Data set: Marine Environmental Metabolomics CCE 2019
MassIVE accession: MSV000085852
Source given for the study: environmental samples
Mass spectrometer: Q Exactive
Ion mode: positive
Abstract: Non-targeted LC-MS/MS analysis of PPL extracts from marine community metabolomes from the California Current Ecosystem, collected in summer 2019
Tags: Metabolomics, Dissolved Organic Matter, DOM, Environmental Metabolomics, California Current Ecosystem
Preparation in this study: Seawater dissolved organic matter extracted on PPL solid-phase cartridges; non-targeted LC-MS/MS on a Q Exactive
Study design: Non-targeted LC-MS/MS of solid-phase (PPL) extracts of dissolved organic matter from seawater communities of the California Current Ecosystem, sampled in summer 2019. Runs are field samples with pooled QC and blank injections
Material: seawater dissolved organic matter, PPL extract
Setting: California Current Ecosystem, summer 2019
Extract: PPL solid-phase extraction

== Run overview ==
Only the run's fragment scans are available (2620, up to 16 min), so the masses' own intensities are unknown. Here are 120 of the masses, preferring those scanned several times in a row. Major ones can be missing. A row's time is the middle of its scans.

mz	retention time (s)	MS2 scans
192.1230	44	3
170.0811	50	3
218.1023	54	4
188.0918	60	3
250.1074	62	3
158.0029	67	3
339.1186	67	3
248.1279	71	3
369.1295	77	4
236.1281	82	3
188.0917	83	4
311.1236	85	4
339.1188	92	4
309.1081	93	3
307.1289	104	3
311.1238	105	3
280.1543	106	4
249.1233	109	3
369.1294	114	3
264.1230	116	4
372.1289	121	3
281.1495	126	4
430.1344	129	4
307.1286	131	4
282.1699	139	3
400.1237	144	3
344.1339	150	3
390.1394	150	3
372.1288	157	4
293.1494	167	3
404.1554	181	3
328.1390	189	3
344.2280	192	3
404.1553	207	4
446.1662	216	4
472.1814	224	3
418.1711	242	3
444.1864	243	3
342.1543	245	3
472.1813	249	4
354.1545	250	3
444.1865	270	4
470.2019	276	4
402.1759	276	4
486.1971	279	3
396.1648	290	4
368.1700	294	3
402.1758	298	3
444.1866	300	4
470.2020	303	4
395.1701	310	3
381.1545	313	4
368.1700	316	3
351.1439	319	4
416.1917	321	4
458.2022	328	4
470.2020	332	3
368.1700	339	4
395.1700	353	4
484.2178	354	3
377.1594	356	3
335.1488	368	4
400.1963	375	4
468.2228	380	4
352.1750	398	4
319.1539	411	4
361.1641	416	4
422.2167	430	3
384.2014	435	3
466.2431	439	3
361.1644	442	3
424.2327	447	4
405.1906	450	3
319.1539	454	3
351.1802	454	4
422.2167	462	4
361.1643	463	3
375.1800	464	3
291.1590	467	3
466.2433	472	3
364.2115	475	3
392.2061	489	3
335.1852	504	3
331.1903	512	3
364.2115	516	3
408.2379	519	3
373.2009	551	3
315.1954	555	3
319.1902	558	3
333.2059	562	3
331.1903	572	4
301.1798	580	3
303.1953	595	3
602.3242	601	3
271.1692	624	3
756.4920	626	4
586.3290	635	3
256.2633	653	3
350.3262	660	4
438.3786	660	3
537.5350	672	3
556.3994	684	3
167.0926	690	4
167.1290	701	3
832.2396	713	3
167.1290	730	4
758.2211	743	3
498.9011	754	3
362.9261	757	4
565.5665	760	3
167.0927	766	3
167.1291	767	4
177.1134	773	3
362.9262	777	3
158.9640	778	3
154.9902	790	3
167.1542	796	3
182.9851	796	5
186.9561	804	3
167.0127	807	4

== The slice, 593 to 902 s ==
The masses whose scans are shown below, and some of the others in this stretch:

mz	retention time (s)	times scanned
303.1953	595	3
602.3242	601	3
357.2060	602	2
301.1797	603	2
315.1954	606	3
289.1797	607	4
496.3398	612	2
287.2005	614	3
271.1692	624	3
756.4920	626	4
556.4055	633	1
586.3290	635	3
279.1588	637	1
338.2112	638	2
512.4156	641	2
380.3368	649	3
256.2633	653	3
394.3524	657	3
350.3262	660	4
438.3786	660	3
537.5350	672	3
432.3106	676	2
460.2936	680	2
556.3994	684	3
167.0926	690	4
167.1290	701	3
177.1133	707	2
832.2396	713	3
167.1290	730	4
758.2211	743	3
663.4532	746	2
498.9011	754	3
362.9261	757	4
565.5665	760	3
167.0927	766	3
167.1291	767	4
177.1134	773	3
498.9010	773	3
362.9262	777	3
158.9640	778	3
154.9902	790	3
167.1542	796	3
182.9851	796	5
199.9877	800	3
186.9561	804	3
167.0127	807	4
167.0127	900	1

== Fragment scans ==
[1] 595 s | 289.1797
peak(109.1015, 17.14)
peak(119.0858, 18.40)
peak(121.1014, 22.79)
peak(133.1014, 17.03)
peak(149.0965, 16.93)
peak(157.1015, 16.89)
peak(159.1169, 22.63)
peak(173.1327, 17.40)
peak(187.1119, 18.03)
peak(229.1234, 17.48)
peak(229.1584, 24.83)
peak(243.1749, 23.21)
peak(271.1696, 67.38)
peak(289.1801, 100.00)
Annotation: Composition C18H25O3+; not identified further. Confidence 0.98.
Peak assignments: 289.1801 C18H25O3+ (precursor); 271.1696 C18H23O2+ (H2O lost); 243.1749 C17H23O+ (CH2O2 lost); 229.1234 C15H17O2+ (C3H8O lost); 187.1119 C13H15O+ (C5H10O2 lost); 173.1327 C13H17+ (C5H8O3 lost); 159.1169 C12H15+ (C6H10O3 lost); 157.1015 C12H13+ (C6H12O3 lost); 149.0965 C10H13O+ (C8H12O2 lost); 133.1014 C10H13+ (C8H12O3 lost); 121.1014 C9H13+ (C9H12O3 lost); 119.0858 C9H11+ (C9H14O3 lost); 109.1015 C8H13+ (C10H12O3 lost)
Candidates for C18H24O3 [M+H]+, with the chance of each: CC(=O)C=CC=C(C)C=CC1=C(C)C(=O)C(O)CC1(C)C (26%); Hynapene B, CC1=C(C=CC=CC(=O)O)C2C(C)CC(C)CC2CC1=O (3%); not listed (71%)

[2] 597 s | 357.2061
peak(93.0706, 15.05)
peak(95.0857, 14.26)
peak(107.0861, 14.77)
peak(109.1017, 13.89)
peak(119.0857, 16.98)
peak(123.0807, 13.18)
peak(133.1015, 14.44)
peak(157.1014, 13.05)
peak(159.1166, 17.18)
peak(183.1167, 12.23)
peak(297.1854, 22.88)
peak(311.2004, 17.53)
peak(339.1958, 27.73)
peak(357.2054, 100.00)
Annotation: Composition C22H29O4+; not identified further. Confidence 1.00.
Peak assignments: 357.2054 C22H29O4+ (precursor); 339.1958 C22H27O3+ (H2O lost); 311.2004 C21H27O2+ (CH2O2 lost); 297.1854 C20H25O2+ (C2H4O2 lost); 183.1167 C14H15+ (C8H14O4 lost); 159.1166 C12H15+ (C10H14O4 lost); 157.1014 C12H13+; 133.1015 C10H13+; 123.0807 C8H11O+; 119.0857 C9H11+; 109.1017 C8H13+; 107.0861 C8H11+; 95.0857 C7H11+; 93.0706 C7H9+

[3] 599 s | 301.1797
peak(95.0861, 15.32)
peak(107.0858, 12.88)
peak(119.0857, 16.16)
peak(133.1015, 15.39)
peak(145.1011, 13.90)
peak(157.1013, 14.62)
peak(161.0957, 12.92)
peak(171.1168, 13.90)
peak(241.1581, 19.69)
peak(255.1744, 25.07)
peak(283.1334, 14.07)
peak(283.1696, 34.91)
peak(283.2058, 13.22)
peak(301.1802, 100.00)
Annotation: Composition C19H25O3+; not identified further. Confidence 0.99.
Peak assignments: 301.1802 C19H25O3+ (precursor); 283.1696 C19H23O2+ (H2O lost); 255.1744 C18H23O+ (CH2O2 lost); 171.1168 C13H15+ (C6H10O3 lost); 161.0957 C11H13O+ (C8H12O2 lost); 157.1013 C12H13+ (C7H12O3 lost); 133.1015 C10H13+ (C9H12O3 lost); 119.0857 C9H11+ (C10H14O3 lost); 107.0858 C8H11+ (C11H14O3 lost); 95.0861 C7H11+

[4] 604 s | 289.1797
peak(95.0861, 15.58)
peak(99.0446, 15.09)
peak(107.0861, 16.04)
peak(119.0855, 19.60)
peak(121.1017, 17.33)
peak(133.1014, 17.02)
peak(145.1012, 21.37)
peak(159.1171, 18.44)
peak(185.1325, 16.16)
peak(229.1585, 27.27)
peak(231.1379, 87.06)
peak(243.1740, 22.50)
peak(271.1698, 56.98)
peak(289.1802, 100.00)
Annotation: Composition C18H25O3+; not identified further. Confidence 1.00.
Peak assignments: 289.1802 C18H25O3+ (precursor); 271.1698 C18H23O2+ (H2O lost); 231.1379 C15H19O2+ (C3H6O lost); 229.1585 C16H21O+ (C2H4O2 lost); 185.1325 C14H17+ (C4H8O3 lost); 159.1171 C12H15+ (C6H10O3 lost); 133.1014 C10H13+ (C8H12O3 lost); 121.1017 C9H13+ (C9H12O3 lost); 119.0855 C9H11+ (C9H14O3 lost); 107.0861 C8H11+ (C10H14O3 lost); 99.0446 C5H7O2+ (C13H18O lost); 95.0861 C7H11+ (C11H14O3 lost)

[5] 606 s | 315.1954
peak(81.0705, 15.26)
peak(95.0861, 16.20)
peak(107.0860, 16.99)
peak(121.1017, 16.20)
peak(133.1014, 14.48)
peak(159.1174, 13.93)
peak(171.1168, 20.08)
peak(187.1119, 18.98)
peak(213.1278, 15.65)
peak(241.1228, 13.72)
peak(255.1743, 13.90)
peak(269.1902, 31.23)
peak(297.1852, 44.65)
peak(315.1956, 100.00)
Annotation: Composition C20H27O3+; not identified further. Confidence 1.00. Likely class: Prenol lipids.
Peak assignments: 315.1956 C20H27O3+ (precursor); 297.1852 C20H25O2+ (H2O lost); 269.1902 C19H25O+ (CH2O2 lost); 255.1743 C18H23O+ (C2H4O2 lost); 241.1228 C16H17O2+ (C4H10O lost); 213.1278 C15H17O+ (C5H10O2 lost); 187.1119 C13H15O+ (C7H12O2 lost); 171.1168 C13H15+ (C7H12O3 lost); 159.1174 C12H15+ (C8H12O3 lost); 133.1014 C10H13+ (C10H14O3 lost); 121.1017 C9H13+ (C11H14O3 lost); 107.0860 C8H11+; 95.0861 C7H11+; 81.0705 C6H9+

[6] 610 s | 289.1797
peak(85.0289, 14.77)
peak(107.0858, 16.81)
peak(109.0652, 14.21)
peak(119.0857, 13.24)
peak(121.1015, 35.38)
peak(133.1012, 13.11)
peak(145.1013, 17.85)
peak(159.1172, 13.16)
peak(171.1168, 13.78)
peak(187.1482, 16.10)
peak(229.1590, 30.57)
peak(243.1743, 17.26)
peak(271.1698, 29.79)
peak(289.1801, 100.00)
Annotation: Composition C18H25O3+; not identified further. Confidence 1.00.
Peak assignments: 289.1801 C18H25O3+ (precursor); 271.1698 C18H23O2+ (H2O lost); 243.1743 C17H23O+ (CH2O2 lost); 229.1590 C16H21O+ (C2H4O2 lost); 187.1482 C14H19+ (C4H6O3 lost); 171.1168 C13H15+ (C5H10O3 lost); 159.1172 C12H15+ (C6H10O3 lost); 133.1012 C10H13+ (C8H12O3 lost); 121.1015 C9H13+ (C9H12O3 lost); 119.0857 C9H11+ (C9H14O3 lost); 109.0652 C7H9O+ (C11H16O2 lost); 107.0858 C8H11+ (C10H14O3 lost); 85.0289 C4H5O2+

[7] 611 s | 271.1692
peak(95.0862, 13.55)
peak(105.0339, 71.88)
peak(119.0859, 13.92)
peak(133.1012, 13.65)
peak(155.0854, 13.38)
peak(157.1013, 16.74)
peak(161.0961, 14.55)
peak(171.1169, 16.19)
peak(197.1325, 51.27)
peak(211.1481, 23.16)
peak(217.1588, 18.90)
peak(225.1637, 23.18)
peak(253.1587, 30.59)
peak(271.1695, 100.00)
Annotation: Composition C18H23O2+; not identified further. Confidence 1.00.
Peak assignments: 271.1695 C18H23O2+ (precursor); 253.1587 C18H21O+ (H2O lost); 225.1637 C17H21+ (CH2O2 lost); 217.1588 C15H21O+ (C3H2O lost); 211.1481 C16H19+ (C2H4O2 lost); 197.1325 C15H17+ (C3H6O2 lost); 171.1169 C13H15+ (C5H8O2 lost); 161.0961 C11H13O+ (C7H10O lost); 157.1013 C12H13+ (C6H10O2 lost); 155.0854 C12H11+ (C6H12O2 lost); 133.1012 C10H13+ (C8H10O2 lost); 119.0859 C9H11+ (C9H12O2 lost); 105.0339 C7H5O+ (C11H18O lost); 95.0862 C7H11+ (C11H12O2 lost)

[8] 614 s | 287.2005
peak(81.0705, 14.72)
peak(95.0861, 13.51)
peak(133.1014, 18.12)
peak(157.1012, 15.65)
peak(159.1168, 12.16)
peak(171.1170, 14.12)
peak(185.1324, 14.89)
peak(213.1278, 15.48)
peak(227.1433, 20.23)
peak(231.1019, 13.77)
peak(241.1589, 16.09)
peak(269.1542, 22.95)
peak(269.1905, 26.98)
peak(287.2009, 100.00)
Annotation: Composition C19H27O2+; not identified further. Confidence 1.00.
Peak assignments: 287.2009 C19H27O2+ (precursor); 269.1905 C19H25O+ (H2O lost); 241.1589 C17H21O+ (C2H6O lost); 227.1433 C16H19O+ (C3H8O lost); 213.1278 C15H17O+ (C4H10O lost); 185.1324 C14H17+ (C5H10O2 lost); 171.1170 C13H15+ (C6H12O2 lost); 159.1168 C12H15+ (C7H12O2 lost); 157.1012 C12H13+ (C7H14O2 lost); 133.1014 C10H13+ (C9H14O2 lost); 95.0861 C7H11+ (C12H16O2 lost); 81.0705 C6H9+

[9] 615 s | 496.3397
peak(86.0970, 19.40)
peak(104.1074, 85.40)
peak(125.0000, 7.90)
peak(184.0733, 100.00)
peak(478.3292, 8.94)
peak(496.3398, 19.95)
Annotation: [M+H]+ of LPC 16:0, C24H50NO7P (rule-based lipid annotation).
Peak assignments: 496.3398 C24H51NO7P+ (precursor); 478.3292 C24H49NO6P+ (H2O lost); 184.0733 C5H15NO4P+; 125.0000 C2H6O4P+; 104.1074 C5H14NO+; 86.0970 C5H12N+

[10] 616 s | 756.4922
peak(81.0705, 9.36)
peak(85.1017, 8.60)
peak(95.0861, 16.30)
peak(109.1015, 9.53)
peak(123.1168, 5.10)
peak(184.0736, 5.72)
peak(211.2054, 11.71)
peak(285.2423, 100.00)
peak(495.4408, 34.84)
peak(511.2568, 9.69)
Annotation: Fragments are those of a sulfoquinovosyldiacylglycerol. Mass fits SQDG 14:0_14:0, C37H70O12S, as [M+NH4]+.
Peak assignments: 511.2568 C23H43O10S+; 495.4408 C31H59O4+; 285.2423 C17H33O3+; 211.2054 C14H27O+; 123.1168 C9H15+; 109.1015 C8H13+; 95.0861 C7H11+; 85.1017 C6H13+; 81.0705 C6H9+

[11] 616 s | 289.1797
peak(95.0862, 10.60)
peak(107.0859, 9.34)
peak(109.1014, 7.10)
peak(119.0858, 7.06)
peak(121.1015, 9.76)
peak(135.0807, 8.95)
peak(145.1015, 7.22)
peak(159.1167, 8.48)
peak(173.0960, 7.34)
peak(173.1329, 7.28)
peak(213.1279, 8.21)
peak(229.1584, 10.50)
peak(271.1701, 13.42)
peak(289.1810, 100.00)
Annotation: Composition C18H25O3+; not identified further. Confidence 1.00.
Peak assignments: 289.1810 C18H25O3+ (precursor); 271.1701 C18H23O2+ (H2O lost); 213.1279 C15H17O+ (C3H8O2 lost); 173.1329 C13H17+ (C5H8O3 lost); 173.0960 C12H13O+ (C6H12O2 lost); 159.1167 C12H15+ (C6H10O3 lost); 135.0807 C9H11O+ (C9H14O2 lost); 121.1015 C9H13+ (C9H12O3 lost); 119.0858 C9H11+ (C9H14O3 lost); 109.1014 C8H13+ (C10H12O3 lost); 107.0859 C8H11+ (C10H14O3 lost); 95.0862 C7H11+ (C11H14O3 lost)

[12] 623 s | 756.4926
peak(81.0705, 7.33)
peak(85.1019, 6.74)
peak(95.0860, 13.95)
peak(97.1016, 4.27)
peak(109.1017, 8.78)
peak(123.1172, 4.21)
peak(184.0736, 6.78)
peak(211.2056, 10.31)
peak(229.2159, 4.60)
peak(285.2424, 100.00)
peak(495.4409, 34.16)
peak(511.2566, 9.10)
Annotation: SQDG 14:0_14:0, C37H70O12S, [M+NH4]+; sulfoquinovosyldiacylglycerol by its class-specific fragments.
Peak assignments: 511.2566 C23H43O10S+; 495.4409 C31H59O4+; 285.2424 C17H33O3+; 229.2159 C14H29O2+; 211.2056 C14H27O+; 123.1172 C9H15+; 109.1017 C8H13+; 97.1016 C7H13+; 95.0860 C7H11+; 85.1019 C6H13+; 81.0705 C6H9+

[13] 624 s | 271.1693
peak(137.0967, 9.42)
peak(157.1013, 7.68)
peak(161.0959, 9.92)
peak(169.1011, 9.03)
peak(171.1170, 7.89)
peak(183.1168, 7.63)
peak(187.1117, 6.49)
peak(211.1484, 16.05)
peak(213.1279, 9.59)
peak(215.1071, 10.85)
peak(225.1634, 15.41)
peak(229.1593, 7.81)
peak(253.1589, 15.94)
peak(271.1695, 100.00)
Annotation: Composition C18H23O2+; not identified further. Confidence 1.00.
Peak assignments: 271.1695 C18H23O2+ (precursor); 253.1589 C18H21O+ (H2O lost); 229.1593 C16H21O+ (C2H2O lost); 215.1071 C14H15O2+ (C4H8 lost); 213.1279 C15H17O+ (C3H6O lost); 211.1484 C16H19+ (C2H4O2 lost); 187.1117 C13H15O+ (C5H8O lost); 183.1168 C14H15+ (C4H8O2 lost); 171.1170 C13H15+ (C5H8O2 lost); 169.1011 C13H13+ (C5H10O2 lost); 161.0959 C11H13O+ (C7H10O lost); 157.1013 C12H13+ (C6H10O2 lost); 137.0967 C9H13O+ (C9H10O lost)

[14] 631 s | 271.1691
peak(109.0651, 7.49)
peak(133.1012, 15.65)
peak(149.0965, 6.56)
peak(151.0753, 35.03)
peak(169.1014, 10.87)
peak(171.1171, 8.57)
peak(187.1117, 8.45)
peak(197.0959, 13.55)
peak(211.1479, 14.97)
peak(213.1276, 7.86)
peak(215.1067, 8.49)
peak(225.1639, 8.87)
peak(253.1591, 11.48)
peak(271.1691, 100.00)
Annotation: Composition C18H23O2+; not identified further. Confidence 0.99.
Peak assignments: 271.1691 C18H23O2+ (precursor); 253.1591 C18H21O+ (H2O lost); 225.1639 C17H21+ (CH2O2 lost); 215.1067 C14H15O2+ (C4H8 lost); 213.1276 C15H17O+ (C3H6O lost); 211.1479 C16H19+ (C2H4O2 lost); 197.0959 C14H13O+ (C4H10O lost); 187.1117 C13H15O+ (C5H8O lost); 171.1171 C13H15+ (C5H8O2 lost); 169.1014 C13H13+ (C5H10O2 lost); 151.0753 C9H11O2+ (C9H12 lost); 149.0965 C10H13O+ (C8H10O lost); 133.1012 C10H13+ (C8H10O2 lost); 109.0651 C7H9O+ (C11H14O lost)

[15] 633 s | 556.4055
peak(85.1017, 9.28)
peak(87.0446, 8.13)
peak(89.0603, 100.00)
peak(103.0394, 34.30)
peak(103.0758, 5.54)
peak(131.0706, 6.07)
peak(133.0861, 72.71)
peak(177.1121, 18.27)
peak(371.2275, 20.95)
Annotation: Ion C27H58NO10+, likely [M+NH4]+ of C27H54O10; structure open. Confidence 0.73. Likely class: Carboxylic acids and derivatives.
Peak assignments: 371.2275 C16H35O9+ (C11H23NO lost); 177.1121 C8H17O4+; 133.0861 C6H13O3+; 131.0706 C6H11O3+; 103.0758 C5H11O2+; 103.0394 C4H7O3+; 89.0603 C4H9O2+; 87.0446 C4H7O2+; 85.1017 C6H13+
Candidates for C27H54O10 [M+NH4]+, with the chance of each: CCCCCCCCCCCOCCOCCOCCOCCOCCOCCOCCOCC(=O)O (45%); not listed (55%)

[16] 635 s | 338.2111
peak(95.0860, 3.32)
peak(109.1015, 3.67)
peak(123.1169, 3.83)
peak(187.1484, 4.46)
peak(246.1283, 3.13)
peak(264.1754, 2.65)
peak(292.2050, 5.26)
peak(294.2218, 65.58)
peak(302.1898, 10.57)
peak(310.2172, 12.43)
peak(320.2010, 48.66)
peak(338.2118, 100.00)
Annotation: Composition C22H28NO2+; not identified further. Confidence 1.00.
Peak assignments: 338.2118 C22H28NO2+ (precursor); 320.2010 C22H26NO+ (H2O lost); 310.2172 C21H28NO+ (CO lost); 294.2218 C21H28N+ (CO2 lost); 264.1754 C19H22N+ (C3H6O2 lost); 187.1484 C14H19+ (C8H9NO2 lost); 123.1169 C9H15+; 109.1015 C8H13+; 95.0860 C7H11+

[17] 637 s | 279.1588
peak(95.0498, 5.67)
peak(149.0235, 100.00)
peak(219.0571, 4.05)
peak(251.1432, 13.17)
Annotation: Ion C16H23O4+, likely [M+H]+ of C16H22O4; structure open. Confidence 0.95. Likely class: Benzene and substituted derivatives.
Peak assignments: 149.0235 C8H5O3+ (C8H18O lost); 95.0498 C6H7O+ (C10H16O3 lost)

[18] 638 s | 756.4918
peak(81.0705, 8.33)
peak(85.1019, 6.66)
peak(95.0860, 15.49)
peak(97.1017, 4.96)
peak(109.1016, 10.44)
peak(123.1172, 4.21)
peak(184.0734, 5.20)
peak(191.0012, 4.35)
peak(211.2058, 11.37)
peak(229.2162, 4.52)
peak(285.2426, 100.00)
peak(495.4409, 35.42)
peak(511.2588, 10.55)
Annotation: Fragments are those of a sulfoquinovosyldiacylglycerol. Mass fits SQDG 14:0_14:0, C37H70O12S, as [M+NH4]+.
Peak assignments: 511.2588 C23H43O10S+; 495.4409 C31H59O4+; 285.2426 C17H33O3+; 229.2162 C14H29O2+; 211.2058 C14H27O+; 191.0012 C6H7O5S+; 123.1172 C9H15+; 109.1016 C8H13+; 97.1017 C7H13+; 95.0860 C7H11+; 85.1019 C6H13+; 81.0705 C6H9+

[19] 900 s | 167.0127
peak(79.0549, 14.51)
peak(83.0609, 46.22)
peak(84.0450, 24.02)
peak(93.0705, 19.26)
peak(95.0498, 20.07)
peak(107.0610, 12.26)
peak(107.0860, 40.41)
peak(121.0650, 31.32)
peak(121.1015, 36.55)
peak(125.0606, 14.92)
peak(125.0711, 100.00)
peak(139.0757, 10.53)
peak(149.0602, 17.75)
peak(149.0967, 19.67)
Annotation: Likely inorganic or metal-containing ion. This scan alone may not settle the call. Confidence 0.78.

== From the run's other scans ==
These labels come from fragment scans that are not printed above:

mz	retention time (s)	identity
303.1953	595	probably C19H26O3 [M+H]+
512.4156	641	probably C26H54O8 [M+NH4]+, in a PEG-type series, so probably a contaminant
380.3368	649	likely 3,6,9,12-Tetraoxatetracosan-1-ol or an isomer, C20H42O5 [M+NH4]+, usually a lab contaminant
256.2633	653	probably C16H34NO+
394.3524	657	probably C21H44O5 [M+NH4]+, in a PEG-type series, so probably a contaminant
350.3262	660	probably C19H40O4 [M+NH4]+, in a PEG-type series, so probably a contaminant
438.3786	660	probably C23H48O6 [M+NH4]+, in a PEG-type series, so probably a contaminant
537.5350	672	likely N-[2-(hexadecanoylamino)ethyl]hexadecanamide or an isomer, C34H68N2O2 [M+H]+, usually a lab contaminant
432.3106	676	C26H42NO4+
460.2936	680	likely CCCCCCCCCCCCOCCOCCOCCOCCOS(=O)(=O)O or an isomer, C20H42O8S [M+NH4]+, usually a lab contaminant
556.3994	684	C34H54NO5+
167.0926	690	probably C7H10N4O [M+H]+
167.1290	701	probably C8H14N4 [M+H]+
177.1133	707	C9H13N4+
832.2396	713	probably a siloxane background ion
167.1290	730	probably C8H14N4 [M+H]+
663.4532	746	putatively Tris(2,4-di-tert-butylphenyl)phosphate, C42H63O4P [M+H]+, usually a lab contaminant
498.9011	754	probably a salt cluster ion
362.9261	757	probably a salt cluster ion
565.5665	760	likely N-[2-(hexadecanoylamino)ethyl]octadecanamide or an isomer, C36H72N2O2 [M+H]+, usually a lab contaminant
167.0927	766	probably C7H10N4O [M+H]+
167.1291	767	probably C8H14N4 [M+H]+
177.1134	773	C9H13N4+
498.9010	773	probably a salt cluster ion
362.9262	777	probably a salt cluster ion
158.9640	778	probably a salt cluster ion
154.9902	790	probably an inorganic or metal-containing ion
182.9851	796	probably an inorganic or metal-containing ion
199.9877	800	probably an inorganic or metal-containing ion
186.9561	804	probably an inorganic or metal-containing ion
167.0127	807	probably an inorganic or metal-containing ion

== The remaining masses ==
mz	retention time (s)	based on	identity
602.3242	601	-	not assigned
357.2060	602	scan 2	C22H29O4+
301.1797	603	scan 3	C19H25O3+
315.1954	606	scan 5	C20H27O3+
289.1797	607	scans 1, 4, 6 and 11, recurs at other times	C18H25O3+ (perhaps background, or a peak's tail)
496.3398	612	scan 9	LPC 16:0, C24H50NO7P [M+H]+
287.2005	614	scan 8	C19H27O2+
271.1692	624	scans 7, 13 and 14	C18H23O2+
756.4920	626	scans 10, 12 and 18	SQDG 14:0_14:0, C37H70O12S [M+NH4]+
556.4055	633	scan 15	probably C27H54O10 [M+NH4]+
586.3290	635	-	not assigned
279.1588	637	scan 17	probably C16H22O4 [M+H]+
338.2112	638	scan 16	C22H28NO2+
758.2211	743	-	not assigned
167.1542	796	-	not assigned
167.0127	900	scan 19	probably an inorganic or metal-containing ion